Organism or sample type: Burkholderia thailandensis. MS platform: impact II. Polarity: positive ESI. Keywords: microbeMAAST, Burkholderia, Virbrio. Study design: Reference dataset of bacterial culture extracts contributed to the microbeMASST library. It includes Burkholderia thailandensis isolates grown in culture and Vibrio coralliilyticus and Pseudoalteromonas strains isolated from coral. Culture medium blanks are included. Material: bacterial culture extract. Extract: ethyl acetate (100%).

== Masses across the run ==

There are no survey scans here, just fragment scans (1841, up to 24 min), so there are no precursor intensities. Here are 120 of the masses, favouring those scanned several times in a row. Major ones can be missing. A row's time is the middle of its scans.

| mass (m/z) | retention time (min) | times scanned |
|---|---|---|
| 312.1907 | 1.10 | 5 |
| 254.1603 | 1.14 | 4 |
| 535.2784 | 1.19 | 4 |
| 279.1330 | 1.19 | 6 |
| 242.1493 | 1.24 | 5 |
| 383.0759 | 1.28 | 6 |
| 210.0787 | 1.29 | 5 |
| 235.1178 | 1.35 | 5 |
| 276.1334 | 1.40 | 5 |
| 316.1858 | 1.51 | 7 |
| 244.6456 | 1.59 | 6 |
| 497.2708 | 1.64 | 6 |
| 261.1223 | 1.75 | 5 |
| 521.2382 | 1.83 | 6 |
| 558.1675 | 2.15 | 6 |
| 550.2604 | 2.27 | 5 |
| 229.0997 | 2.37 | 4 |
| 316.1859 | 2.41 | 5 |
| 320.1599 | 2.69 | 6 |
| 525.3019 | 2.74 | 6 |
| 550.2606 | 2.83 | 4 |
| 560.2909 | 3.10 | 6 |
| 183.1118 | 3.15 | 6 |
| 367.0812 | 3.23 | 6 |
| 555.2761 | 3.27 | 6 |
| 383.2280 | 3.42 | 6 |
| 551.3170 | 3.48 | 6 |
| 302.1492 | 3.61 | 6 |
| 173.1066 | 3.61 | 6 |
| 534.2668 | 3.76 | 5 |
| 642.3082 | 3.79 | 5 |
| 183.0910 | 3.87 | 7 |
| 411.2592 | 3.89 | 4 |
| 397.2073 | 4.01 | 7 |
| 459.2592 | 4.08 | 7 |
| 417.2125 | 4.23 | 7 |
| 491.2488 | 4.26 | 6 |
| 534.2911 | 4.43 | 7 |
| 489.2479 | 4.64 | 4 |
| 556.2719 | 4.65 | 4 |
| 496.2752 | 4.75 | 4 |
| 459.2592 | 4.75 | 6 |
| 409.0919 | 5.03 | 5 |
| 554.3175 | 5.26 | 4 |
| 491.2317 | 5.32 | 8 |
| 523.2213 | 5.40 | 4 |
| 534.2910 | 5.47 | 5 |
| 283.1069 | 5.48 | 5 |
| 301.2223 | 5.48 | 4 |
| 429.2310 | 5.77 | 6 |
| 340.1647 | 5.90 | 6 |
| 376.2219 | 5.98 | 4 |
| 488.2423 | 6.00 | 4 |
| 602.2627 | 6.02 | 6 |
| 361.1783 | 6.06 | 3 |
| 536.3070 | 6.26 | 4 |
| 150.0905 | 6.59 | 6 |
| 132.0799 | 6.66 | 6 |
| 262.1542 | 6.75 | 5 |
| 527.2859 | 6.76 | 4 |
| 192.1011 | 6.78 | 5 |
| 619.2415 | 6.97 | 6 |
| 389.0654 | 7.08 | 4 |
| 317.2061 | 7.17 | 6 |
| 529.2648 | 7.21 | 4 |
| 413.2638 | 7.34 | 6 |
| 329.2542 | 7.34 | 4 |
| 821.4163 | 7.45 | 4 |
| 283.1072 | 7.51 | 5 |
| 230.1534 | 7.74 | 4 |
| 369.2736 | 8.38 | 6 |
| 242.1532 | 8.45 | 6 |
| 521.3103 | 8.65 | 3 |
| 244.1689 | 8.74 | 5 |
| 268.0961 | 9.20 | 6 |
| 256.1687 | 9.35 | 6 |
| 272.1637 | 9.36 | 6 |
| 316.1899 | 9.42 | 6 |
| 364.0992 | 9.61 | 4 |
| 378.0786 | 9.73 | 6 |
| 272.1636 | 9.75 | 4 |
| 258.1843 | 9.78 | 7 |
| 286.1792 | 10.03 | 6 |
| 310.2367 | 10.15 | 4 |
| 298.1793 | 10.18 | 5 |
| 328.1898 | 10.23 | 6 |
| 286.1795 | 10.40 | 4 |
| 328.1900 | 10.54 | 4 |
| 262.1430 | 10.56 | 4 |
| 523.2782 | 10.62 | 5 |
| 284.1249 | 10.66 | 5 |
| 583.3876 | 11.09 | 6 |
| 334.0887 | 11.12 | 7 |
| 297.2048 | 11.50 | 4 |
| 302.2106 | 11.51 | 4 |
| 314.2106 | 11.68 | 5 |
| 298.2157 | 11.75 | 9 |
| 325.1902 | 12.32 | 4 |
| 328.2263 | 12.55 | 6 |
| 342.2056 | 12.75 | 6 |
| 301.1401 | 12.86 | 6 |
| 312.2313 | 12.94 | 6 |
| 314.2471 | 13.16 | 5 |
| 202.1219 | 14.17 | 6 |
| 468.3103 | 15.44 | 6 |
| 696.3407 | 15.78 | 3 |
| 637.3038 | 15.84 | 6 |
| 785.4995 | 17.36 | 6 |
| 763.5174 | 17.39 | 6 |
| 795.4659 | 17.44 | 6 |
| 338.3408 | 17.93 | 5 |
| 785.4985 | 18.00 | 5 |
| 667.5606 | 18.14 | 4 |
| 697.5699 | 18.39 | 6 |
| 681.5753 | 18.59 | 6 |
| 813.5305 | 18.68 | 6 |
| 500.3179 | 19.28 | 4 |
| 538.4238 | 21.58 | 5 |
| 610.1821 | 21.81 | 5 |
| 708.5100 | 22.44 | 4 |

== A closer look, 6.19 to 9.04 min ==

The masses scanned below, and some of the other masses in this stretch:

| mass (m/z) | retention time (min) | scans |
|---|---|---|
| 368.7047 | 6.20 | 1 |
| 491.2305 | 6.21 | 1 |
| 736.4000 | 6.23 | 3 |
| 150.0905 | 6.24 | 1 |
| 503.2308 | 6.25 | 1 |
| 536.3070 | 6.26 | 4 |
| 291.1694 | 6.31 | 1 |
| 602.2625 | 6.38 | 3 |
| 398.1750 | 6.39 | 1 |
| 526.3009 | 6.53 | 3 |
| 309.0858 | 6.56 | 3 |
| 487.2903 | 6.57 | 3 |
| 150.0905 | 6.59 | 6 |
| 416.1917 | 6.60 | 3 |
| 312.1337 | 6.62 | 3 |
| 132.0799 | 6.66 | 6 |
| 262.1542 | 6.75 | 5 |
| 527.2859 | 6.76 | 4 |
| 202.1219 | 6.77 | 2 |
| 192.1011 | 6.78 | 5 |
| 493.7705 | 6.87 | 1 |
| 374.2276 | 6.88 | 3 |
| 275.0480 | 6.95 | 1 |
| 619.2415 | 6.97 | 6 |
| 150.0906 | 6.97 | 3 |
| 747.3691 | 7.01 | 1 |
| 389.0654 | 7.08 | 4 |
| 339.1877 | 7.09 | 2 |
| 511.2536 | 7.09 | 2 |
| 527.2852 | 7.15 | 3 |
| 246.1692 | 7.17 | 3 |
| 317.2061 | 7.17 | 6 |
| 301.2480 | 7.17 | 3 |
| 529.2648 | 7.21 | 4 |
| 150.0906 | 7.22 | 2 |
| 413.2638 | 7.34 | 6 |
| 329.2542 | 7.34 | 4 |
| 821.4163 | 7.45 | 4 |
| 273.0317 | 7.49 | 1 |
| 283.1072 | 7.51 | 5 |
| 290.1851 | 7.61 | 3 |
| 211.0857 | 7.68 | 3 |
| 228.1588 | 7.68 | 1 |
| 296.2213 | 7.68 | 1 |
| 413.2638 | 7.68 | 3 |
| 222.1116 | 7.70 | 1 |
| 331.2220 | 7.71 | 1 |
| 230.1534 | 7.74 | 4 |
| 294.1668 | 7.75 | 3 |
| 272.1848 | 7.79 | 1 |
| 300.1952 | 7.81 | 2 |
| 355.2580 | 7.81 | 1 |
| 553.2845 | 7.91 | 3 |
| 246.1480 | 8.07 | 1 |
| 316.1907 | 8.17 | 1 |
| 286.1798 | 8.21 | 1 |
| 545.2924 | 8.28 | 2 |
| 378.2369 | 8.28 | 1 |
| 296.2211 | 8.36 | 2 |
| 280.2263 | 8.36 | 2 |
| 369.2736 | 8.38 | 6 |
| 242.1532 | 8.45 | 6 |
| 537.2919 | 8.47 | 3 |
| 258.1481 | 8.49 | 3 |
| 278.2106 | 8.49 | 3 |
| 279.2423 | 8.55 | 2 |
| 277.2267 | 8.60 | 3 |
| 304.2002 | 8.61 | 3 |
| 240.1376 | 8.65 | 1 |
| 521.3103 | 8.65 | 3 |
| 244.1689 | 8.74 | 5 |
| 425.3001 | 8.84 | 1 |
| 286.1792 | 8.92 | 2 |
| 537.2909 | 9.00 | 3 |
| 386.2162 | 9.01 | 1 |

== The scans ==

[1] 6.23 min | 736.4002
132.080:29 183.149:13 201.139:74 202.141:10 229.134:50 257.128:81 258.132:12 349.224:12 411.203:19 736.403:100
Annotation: Fragments: 257.128 C15H17N2O2+, 229.134 C14H17N2O+, 201.139 C13H17N2+, 132.080 C9H10N+. Tentative composition C38H54N7O8+. Confidence 0.58.

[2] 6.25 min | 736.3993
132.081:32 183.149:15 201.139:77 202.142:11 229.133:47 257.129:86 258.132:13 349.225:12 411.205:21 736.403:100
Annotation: Peaks explained: 257.129 C15H17N2O2+, 229.133 C14H17N2O+, 201.139 C13H17N2+, 132.081 C9H10N+. Tentative composition C38H54N7O8+. Confidence 0.58.

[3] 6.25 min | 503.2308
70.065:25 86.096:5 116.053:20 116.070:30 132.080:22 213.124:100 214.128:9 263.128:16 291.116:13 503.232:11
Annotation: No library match. No confident formula. Fragments with one fitting formula: 116.070 C5H10NO2+, 70.065 C4H8N+.

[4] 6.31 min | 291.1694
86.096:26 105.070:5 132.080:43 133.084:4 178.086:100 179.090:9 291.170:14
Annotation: Peaks explained: 178.086 C10H12NO2+, 132.080 C9H10N+, 105.070 C8H9+, 86.096 C5H12N+. Likely formula C16H22N2O3 ([M+H]+, ion C16H23N2O3+). Confidence 0.99.
Ranked candidates for C16H22N2O3 [M+H]+:
- CCC(C)C(N)C(=O)N1Cc2ccccc2CC1C(=O)O, p=0.09
- CC(C)CC(N)C(=O)N1Cc2ccccc2CC1C(=O)O, p=0.09
- none of these, p=0.82

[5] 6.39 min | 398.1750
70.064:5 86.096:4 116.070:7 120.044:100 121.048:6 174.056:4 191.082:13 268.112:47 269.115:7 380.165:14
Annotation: Fragments: 191.082 C10H11N2O2+, 120.044 C7H6NO+. Likely formula C18H27N3O5S ([M+H]+, ion C18H28N3O5S+). Confidence 1.00.
Ranked candidates for C18H27N3O5S [M+H]+:
- CC(C)(CO)C(O)C(=O)NCCC(=O)NCCSC(=O)c1ccccc1N (in silico), p=0.13
- CC(C)(CO)C(O)C(=O)NCCC(=O)NCCSC(=O)c1ccc(N)cc1 (in silico), p=0.03
- none of these, p=0.84

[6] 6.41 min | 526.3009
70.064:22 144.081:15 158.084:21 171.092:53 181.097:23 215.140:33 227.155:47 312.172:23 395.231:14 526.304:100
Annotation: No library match. No confident formula. Fragments with one fitting formula: 171.092 C11H11N2+, 144.081 C10H10N+, 70.064 C4H8N+.

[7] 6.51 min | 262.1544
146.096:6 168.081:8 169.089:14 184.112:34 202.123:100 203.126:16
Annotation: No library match. No confident formula. Fragments with one fitting formula: 146.096 C10H12N+.

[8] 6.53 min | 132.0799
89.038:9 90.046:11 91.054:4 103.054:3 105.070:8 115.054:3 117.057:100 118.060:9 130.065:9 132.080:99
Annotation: Fragments: 105.070 C8H9+, 91.054 C7H7+, 89.038 C7H5+. The ion is C9H10N+. Confidence 1.00.

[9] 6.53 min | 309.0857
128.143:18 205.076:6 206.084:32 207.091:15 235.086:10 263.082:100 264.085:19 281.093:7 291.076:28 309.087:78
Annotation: Peaks explained: 291.076 C17H11N2O3+, 263.082 C16H11N2O2+, 235.086 C15H11N2O+, 207.091 C14H11N2+. Likely formula C17H12N2O4 ([M+H]+, ion C17H13N2O4+). Confidence 0.99. Class: Harmala alkaloids.
Ranked candidates for C17H12N2O4 [M+H]+:
- Flazin, O=C(O)c1cc2c([nH]c3ccccc32)c(-c2ccc(CO)o2)n1, p=0.47
- Chaetominedione, O=c1[nH]c(=O)c(-c2ccc(CO)o2)c2[nH]c3ccccc3cc1-2, p=0.10
- O=C(O)c1cccc2[nH]c(C=Cc3ccc4c(c3)OOC4)nc12, p=0.08
- O=C1c2ncccc2-c2[nH]c(=O)c3cc(CO)c(CO)cc3c21, p=0.03
- none of these, p=0.32

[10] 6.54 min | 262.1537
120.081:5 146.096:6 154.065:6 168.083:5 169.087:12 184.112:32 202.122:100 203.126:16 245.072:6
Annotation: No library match. Formula candidates: C14H20N3O2+ 0.47. Fragments with one fitting formula: 146.096 C10H12N+.

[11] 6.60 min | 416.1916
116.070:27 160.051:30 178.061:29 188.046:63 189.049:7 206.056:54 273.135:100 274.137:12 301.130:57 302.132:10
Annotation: Peaks explained: 301.130 C15H17N4O3+, 273.135 C14H17N4O2+, 188.046 C9H6N3O2+. Likely formula C20H25N5O5 ([M+H]+, ion C20H26N5O5+). Confidence 0.95. Class: Carboxylic acids and derivatives.

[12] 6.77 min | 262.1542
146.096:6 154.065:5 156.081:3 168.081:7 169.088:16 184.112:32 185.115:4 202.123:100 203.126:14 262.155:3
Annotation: Fragment formulas: 202.123 C13H16NO+, 184.112 C13H14N+, 168.081 C12H10N+, 154.065 C11H8N+, 146.096 C10H12N+. The ion is best explained as C14H20N3O2+.

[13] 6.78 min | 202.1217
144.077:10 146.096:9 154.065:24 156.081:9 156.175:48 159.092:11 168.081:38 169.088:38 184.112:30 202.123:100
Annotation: Fragment formulas: 184.112 C13H14N+, 168.081 C12H10N+, 154.065 C11H8N+. Likely formula C13H15NO ([M+H]+, ion C13H16NO+). Confidence 0.93.

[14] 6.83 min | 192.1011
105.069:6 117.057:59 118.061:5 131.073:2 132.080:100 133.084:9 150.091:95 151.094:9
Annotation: Assigned ions: 150.091 C9H12NO+, 132.080 C9H10N+, 105.069 C8H9+. The ion is C11H14NO2+. Confidence 1.00. Class: Pyridines and derivatives.

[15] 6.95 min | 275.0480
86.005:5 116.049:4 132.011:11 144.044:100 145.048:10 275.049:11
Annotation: Fragments: 144.044 C9H6NO+, 132.011 C4H6NO2S+, 86.005 C3H4NS+. Likely formula C13H10N2O3S ([M+H]+, ion C13H11N2O3S+). Confidence 0.98.
Ranked candidates for C13H10N2O3S [M+H]+:
- Indolokine A4, O=C(C1=NC(C(=O)O)CS1)c1c[nH]c2ccccc12, p=0.49
- none of these, p=0.51

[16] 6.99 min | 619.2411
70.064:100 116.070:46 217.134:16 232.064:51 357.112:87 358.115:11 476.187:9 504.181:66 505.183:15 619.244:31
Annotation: Assigned ions: 357.112 C15H21N2O6S+, 217.134 C13H17N2O+, 116.070 C5H10NO2+, 70.064 C4H8N+. Likely formula C29H38N4O9S ([M+H]+, ion C29H39N4O9S+). Confidence 0.98.

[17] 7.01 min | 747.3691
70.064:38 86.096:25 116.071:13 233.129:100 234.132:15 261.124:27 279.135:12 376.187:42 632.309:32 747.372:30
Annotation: Fragments: 279.135 C15H15N6+, 116.071 C5H10NO2+, 86.096 C5H12N+, 70.064 C4H8N+. Likely formula C39H50N6O9 ([M+H]+, ion C39H51N6O9+). Confidence 0.99. Class: Polypeptides.
Ranked candidates for C39H50N6O9 [M+H]+:
- CC(C)CC(NC(=O)C(Cc1ccccc1)NC(=O)C1CCC(=O)N1)C(=O)N1CCCC1C(=O)NC(Cc1ccc(O)cc1)C(=O)N1CCCC1C(=O)O (in silico), p=0.16
- none of these, p=0.84

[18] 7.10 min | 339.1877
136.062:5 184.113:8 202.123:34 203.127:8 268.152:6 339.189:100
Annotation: Likely formula C15H28N2O5 ([M+Na]+, ion C15H28N2NaO5+). This ion alone may not settle the call. Confidence 0.93.

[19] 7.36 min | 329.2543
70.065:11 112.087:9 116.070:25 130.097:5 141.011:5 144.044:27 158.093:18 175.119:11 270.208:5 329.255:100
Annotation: Assigned product ions: 158.093 C6H12N3O2+, 144.044 C9H6NO+, 116.070 C5H10NO2+. Likely formula C16H32N4O3 ([M+H]+, ion C16H33N4O3+). Confidence 0.98.
Ranked candidates for C16H32N4O3 [M+H]+:
- C10:0 N-Acyl Arginine, CCCCCCCCCC(=O)NC(CCCNC(=N)N)C(=O)O (in silico), p=0.13
- none of these, p=0.87

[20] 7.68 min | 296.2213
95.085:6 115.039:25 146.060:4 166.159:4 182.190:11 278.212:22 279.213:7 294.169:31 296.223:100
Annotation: Assigned product ions: 182.190 C12H24N+, 166.159 C11H20N+, 146.060 C9H8NO+, 115.039 C5H7O3+, 95.085 C7H11+. The ion is C17H30NO3+.

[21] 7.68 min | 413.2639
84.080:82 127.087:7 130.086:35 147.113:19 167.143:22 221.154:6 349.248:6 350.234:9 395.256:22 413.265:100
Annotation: Fragment formulas: 221.154 C14H21O2+, 167.143 C11H19O+, 147.113 C6H15N2O2+, 130.086 C6H12NO2+, 127.087 C6H11N2O+, 84.080 C5H10N+. Likely formula C21H36N2O6 ([M+H]+, ion C21H37N2O6+). Confidence 0.98. Class: Carboxylic acids and derivatives.

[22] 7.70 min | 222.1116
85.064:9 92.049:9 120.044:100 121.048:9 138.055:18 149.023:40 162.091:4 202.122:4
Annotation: Likely formula C12H15NO3 ([M+H]+, ion C12H16NO3+). Confidence 0.99. Class: Benzene and substituted derivatives.

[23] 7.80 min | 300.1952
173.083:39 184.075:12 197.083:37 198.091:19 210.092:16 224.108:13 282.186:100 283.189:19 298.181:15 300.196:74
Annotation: Peaks explained: 198.091 C13H12NO+, 184.075 C12H10NO+. Likely formula C19H25NO2 ([M+H]+, ion C19H26NO2+).

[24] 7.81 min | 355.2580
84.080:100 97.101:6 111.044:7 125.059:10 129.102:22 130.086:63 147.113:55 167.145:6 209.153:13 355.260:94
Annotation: Fragment formulas: 147.113 C6H15N2O2+, 130.086 C6H12NO2+, 129.102 C6H13N2O+, 84.080 C5H10N+. Likely formula C19H34N2O4 ([M+H]+, ion C19H35N2O4+). Confidence 0.86.

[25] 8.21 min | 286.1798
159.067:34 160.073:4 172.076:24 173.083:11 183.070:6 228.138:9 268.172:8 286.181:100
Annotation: Likely formula C18H23NO2 ([M+H]+, ion C18H24NO2+). Confidence 0.98. Class: Quinolines and derivatives.
Ranked candidates for C18H23NO2 [M+H]+:
- CCCCCCC(=O)CCc1cc(=O)c2ccccc2[nH]1 (in silico), p=0.15
- 3-methyl-2-octanoyl-1H-quinolin-4-one, CCCCCCCC(=O)c1[nH]c2ccccc2c(=O)c1C, p=0.06
- CC(=O)CCCCCCCc1cc(=O)c2ccccc2[nH]1, p=0.03
- none of these, p=0.76

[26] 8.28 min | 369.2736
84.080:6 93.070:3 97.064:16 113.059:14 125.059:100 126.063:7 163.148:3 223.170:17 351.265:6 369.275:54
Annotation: Fragment formulas: 351.265 C20H35N2O3+, 223.170 C14H23O2+, 125.059 C7H9O2+, 113.059 C6H9O2+, 97.064 C6H9O+, 84.080 C5H10N+. Likely formula C20H36N2O4 ([M+H]+, ion C20H37N2O4+). Confidence 0.77.

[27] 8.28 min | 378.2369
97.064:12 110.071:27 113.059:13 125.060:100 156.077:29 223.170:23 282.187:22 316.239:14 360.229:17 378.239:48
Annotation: Assigned product ions: 156.077 C6H10N3O2+, 125.060 C7H9O2+. Likely formula C20H31N3O4 ([M+H]+, ion C20H32N3O4+). Confidence 0.71. Class: Carboxylic acids and derivatives.

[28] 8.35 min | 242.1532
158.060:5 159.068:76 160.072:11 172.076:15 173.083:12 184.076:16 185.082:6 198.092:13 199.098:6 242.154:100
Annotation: Fragment formulas: 198.092 C13H12NO+, 184.076 C12H10NO+, 172.076 C11H10NO+, 158.060 C10H8NO+. The ion is C16H20NO+. Confidence 1.00. Class: Quinolines and derivatives.

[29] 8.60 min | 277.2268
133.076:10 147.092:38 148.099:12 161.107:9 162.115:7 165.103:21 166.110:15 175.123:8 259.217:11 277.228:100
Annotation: Assigned product ions: 259.217 C17H27N2+, 165.103 C9H13N2O+, 147.092 C9H11N2+. The ion is C17H29N2O+. Confidence 0.92.

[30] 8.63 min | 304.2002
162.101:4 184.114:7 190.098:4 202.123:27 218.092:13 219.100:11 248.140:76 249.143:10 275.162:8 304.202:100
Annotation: Assigned product ions: 248.140 C13H18N3O2+, 202.123 C13H16NO+. Likely formula C17H25N3O2 ([M+H]+, ion C17H26N3O2+). Confidence 0.86.

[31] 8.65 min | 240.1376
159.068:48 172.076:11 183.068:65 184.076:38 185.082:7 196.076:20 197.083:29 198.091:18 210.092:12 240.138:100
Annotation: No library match. Formula candidates: C16H18NO+ 0.97. The first would be C16H17NO as [M+H]+. Under C16H18NO+: assigned product ions: 198.091 C13H12NO+, 196.076 C13H10NO+, 184.076 C12H10NO+, 172.076 C11H10NO+. Precursor loses C3H6 to 198.091, C4H8 to 184.076, C5H8 to 172.076.

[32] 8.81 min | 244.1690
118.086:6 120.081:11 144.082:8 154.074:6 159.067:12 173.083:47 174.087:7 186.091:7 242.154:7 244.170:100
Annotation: Assigned product ions: 186.091 C12H12NO+, 120.081 C8H10N+. Likely formula C16H21NO ([M+H]+, ion C16H22NO+). Confidence 0.99. Class: Quinolines and derivatives.
Ranked candidates for C16H21NO [M+H]+:
- 2-hexyl-1-methylquinolin-4-one, CCCCCCc1cc(=O)c2ccccc2n1C, p=0.24
- 3-hexyl-2-methyl-1H-quinolin-4-one, CCCCCCc1c(C)[nH]c2ccccc2c1=O, p=0.09
- HHQ, CCCCCCCc1cc(=O)c2ccccc2[nH]1, p=0.07
- none of these, p=0.60

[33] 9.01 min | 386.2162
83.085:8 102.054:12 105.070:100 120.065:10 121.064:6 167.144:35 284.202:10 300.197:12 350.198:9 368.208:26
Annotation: Assigned product ions: 167.144 C11H19O+, 120.065 C4H10NO3+, 105.070 C8H9+, 102.054 C4H8NO2+. Tentative composition C19H32NO7+. Confidence 0.50.

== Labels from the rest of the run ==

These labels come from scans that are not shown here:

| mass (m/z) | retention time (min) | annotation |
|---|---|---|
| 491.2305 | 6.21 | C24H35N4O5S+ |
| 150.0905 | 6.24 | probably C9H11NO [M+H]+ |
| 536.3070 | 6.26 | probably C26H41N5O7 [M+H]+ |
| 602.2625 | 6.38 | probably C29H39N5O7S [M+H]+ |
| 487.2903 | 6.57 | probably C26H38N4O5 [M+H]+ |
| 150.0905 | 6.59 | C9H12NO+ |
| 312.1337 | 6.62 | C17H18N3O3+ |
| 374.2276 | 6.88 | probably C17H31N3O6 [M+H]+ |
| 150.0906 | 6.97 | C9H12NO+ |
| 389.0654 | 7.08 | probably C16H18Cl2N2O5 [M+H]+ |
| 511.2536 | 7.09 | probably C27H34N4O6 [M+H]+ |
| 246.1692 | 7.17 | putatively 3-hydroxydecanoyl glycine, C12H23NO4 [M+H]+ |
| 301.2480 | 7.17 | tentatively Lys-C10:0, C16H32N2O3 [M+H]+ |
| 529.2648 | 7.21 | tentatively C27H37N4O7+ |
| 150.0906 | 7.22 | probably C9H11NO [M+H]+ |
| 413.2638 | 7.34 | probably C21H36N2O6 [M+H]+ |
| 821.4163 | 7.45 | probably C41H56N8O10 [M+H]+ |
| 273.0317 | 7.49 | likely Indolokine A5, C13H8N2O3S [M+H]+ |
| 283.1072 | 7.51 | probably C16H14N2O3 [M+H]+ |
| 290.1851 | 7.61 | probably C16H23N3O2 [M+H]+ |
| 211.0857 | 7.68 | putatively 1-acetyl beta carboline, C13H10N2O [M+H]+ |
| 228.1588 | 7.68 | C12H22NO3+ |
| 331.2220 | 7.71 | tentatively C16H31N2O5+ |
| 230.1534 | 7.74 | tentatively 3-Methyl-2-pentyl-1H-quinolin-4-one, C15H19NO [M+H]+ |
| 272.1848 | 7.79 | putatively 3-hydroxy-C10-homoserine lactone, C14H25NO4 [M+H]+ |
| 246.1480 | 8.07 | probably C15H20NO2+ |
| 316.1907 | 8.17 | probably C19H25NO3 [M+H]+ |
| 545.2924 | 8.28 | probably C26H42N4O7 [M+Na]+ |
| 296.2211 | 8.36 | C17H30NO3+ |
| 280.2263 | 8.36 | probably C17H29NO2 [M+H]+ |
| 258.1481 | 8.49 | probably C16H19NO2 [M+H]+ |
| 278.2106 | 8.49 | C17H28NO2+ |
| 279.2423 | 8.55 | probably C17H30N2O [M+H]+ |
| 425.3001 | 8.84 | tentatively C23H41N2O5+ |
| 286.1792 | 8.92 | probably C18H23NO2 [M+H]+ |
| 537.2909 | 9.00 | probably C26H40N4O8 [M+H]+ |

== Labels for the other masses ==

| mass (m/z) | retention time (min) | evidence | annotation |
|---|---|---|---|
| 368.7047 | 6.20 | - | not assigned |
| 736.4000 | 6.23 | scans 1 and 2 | tentatively C38H54N7O8+ |
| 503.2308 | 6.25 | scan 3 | not assigned |
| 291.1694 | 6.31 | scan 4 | probably C16H22N2O3 [M+H]+ |
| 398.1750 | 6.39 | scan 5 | probably C18H27N3O5S [M+H]+ |
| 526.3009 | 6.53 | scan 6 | not assigned |
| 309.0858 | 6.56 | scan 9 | probably C17H12N2O4 [M+H]+ |
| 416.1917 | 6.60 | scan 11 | probably C20H25N5O5 [M+H]+ |
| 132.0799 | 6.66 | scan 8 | C9H10N+ |
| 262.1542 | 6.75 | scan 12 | C14H20N3O2+ |
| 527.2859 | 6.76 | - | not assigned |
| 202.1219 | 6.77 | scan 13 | probably C13H15NO [M+H]+ |
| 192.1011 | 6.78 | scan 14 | C11H14NO2+ |
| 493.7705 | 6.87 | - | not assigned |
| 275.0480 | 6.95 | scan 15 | probably C13H10N2O3S [M+H]+ |
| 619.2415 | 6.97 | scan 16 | probably C29H38N4O9S [M+H]+ |
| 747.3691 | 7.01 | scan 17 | probably C39H50N6O9 [M+H]+ |
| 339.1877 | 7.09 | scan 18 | probably C15H28N2O5 [M+Na]+ |
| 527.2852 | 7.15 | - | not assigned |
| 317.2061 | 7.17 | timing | probably [M+H]+ of the molecule that gives 339.1877 (C15H28N2O5) |
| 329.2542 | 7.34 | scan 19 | probably C16H32N4O3 [M+H]+ |
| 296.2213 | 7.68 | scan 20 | probably C17H30NO3+ |
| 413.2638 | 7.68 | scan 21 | probably C21H36N2O6 [M+H]+ |
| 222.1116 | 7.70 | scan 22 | probably C12H15NO3 [M+H]+ |
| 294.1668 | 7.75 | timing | probably [M+Na]+ of the molecule that gives 272.1848 (putatively 3-hydroxy-C10-homoserine lactone) |
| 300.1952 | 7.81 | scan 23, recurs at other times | probably C19H25NO2 [M+H]+ (perhaps background, or a peak's tail) |
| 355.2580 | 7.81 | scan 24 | probably C19H34N2O4 [M+H]+ |
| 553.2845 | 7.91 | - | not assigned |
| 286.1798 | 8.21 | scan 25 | probably C18H23NO2 [M+H]+ |
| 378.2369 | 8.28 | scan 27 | probably C20H31N3O4 [M+H]+ |
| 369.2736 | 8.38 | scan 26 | probably C20H36N2O4 [M+H]+ |
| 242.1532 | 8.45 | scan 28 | C16H20NO+ |
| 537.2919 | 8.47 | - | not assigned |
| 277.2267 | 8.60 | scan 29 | C17H29N2O+ |
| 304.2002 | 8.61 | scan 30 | probably C17H25N3O2 [M+H]+ |
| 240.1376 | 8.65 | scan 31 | not assigned |
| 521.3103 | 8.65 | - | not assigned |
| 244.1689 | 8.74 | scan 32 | probably C16H21NO [M+H]+ |
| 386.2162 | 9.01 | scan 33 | tentatively C19H32NO7+ |

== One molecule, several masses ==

- At 7.09 min, 2 masses probably come from one molecule, C15H28N2O5: 339.1877 [M+Na]+ and 317.2061 [M+H]+.
- At 7.79 min, 2 masses probably come from one molecule, putatively 3-hydroxy-C10-homoserine lactone (C14H25NO4): 272.1848 [M+H]+ and 294.1668 [M+Na]+.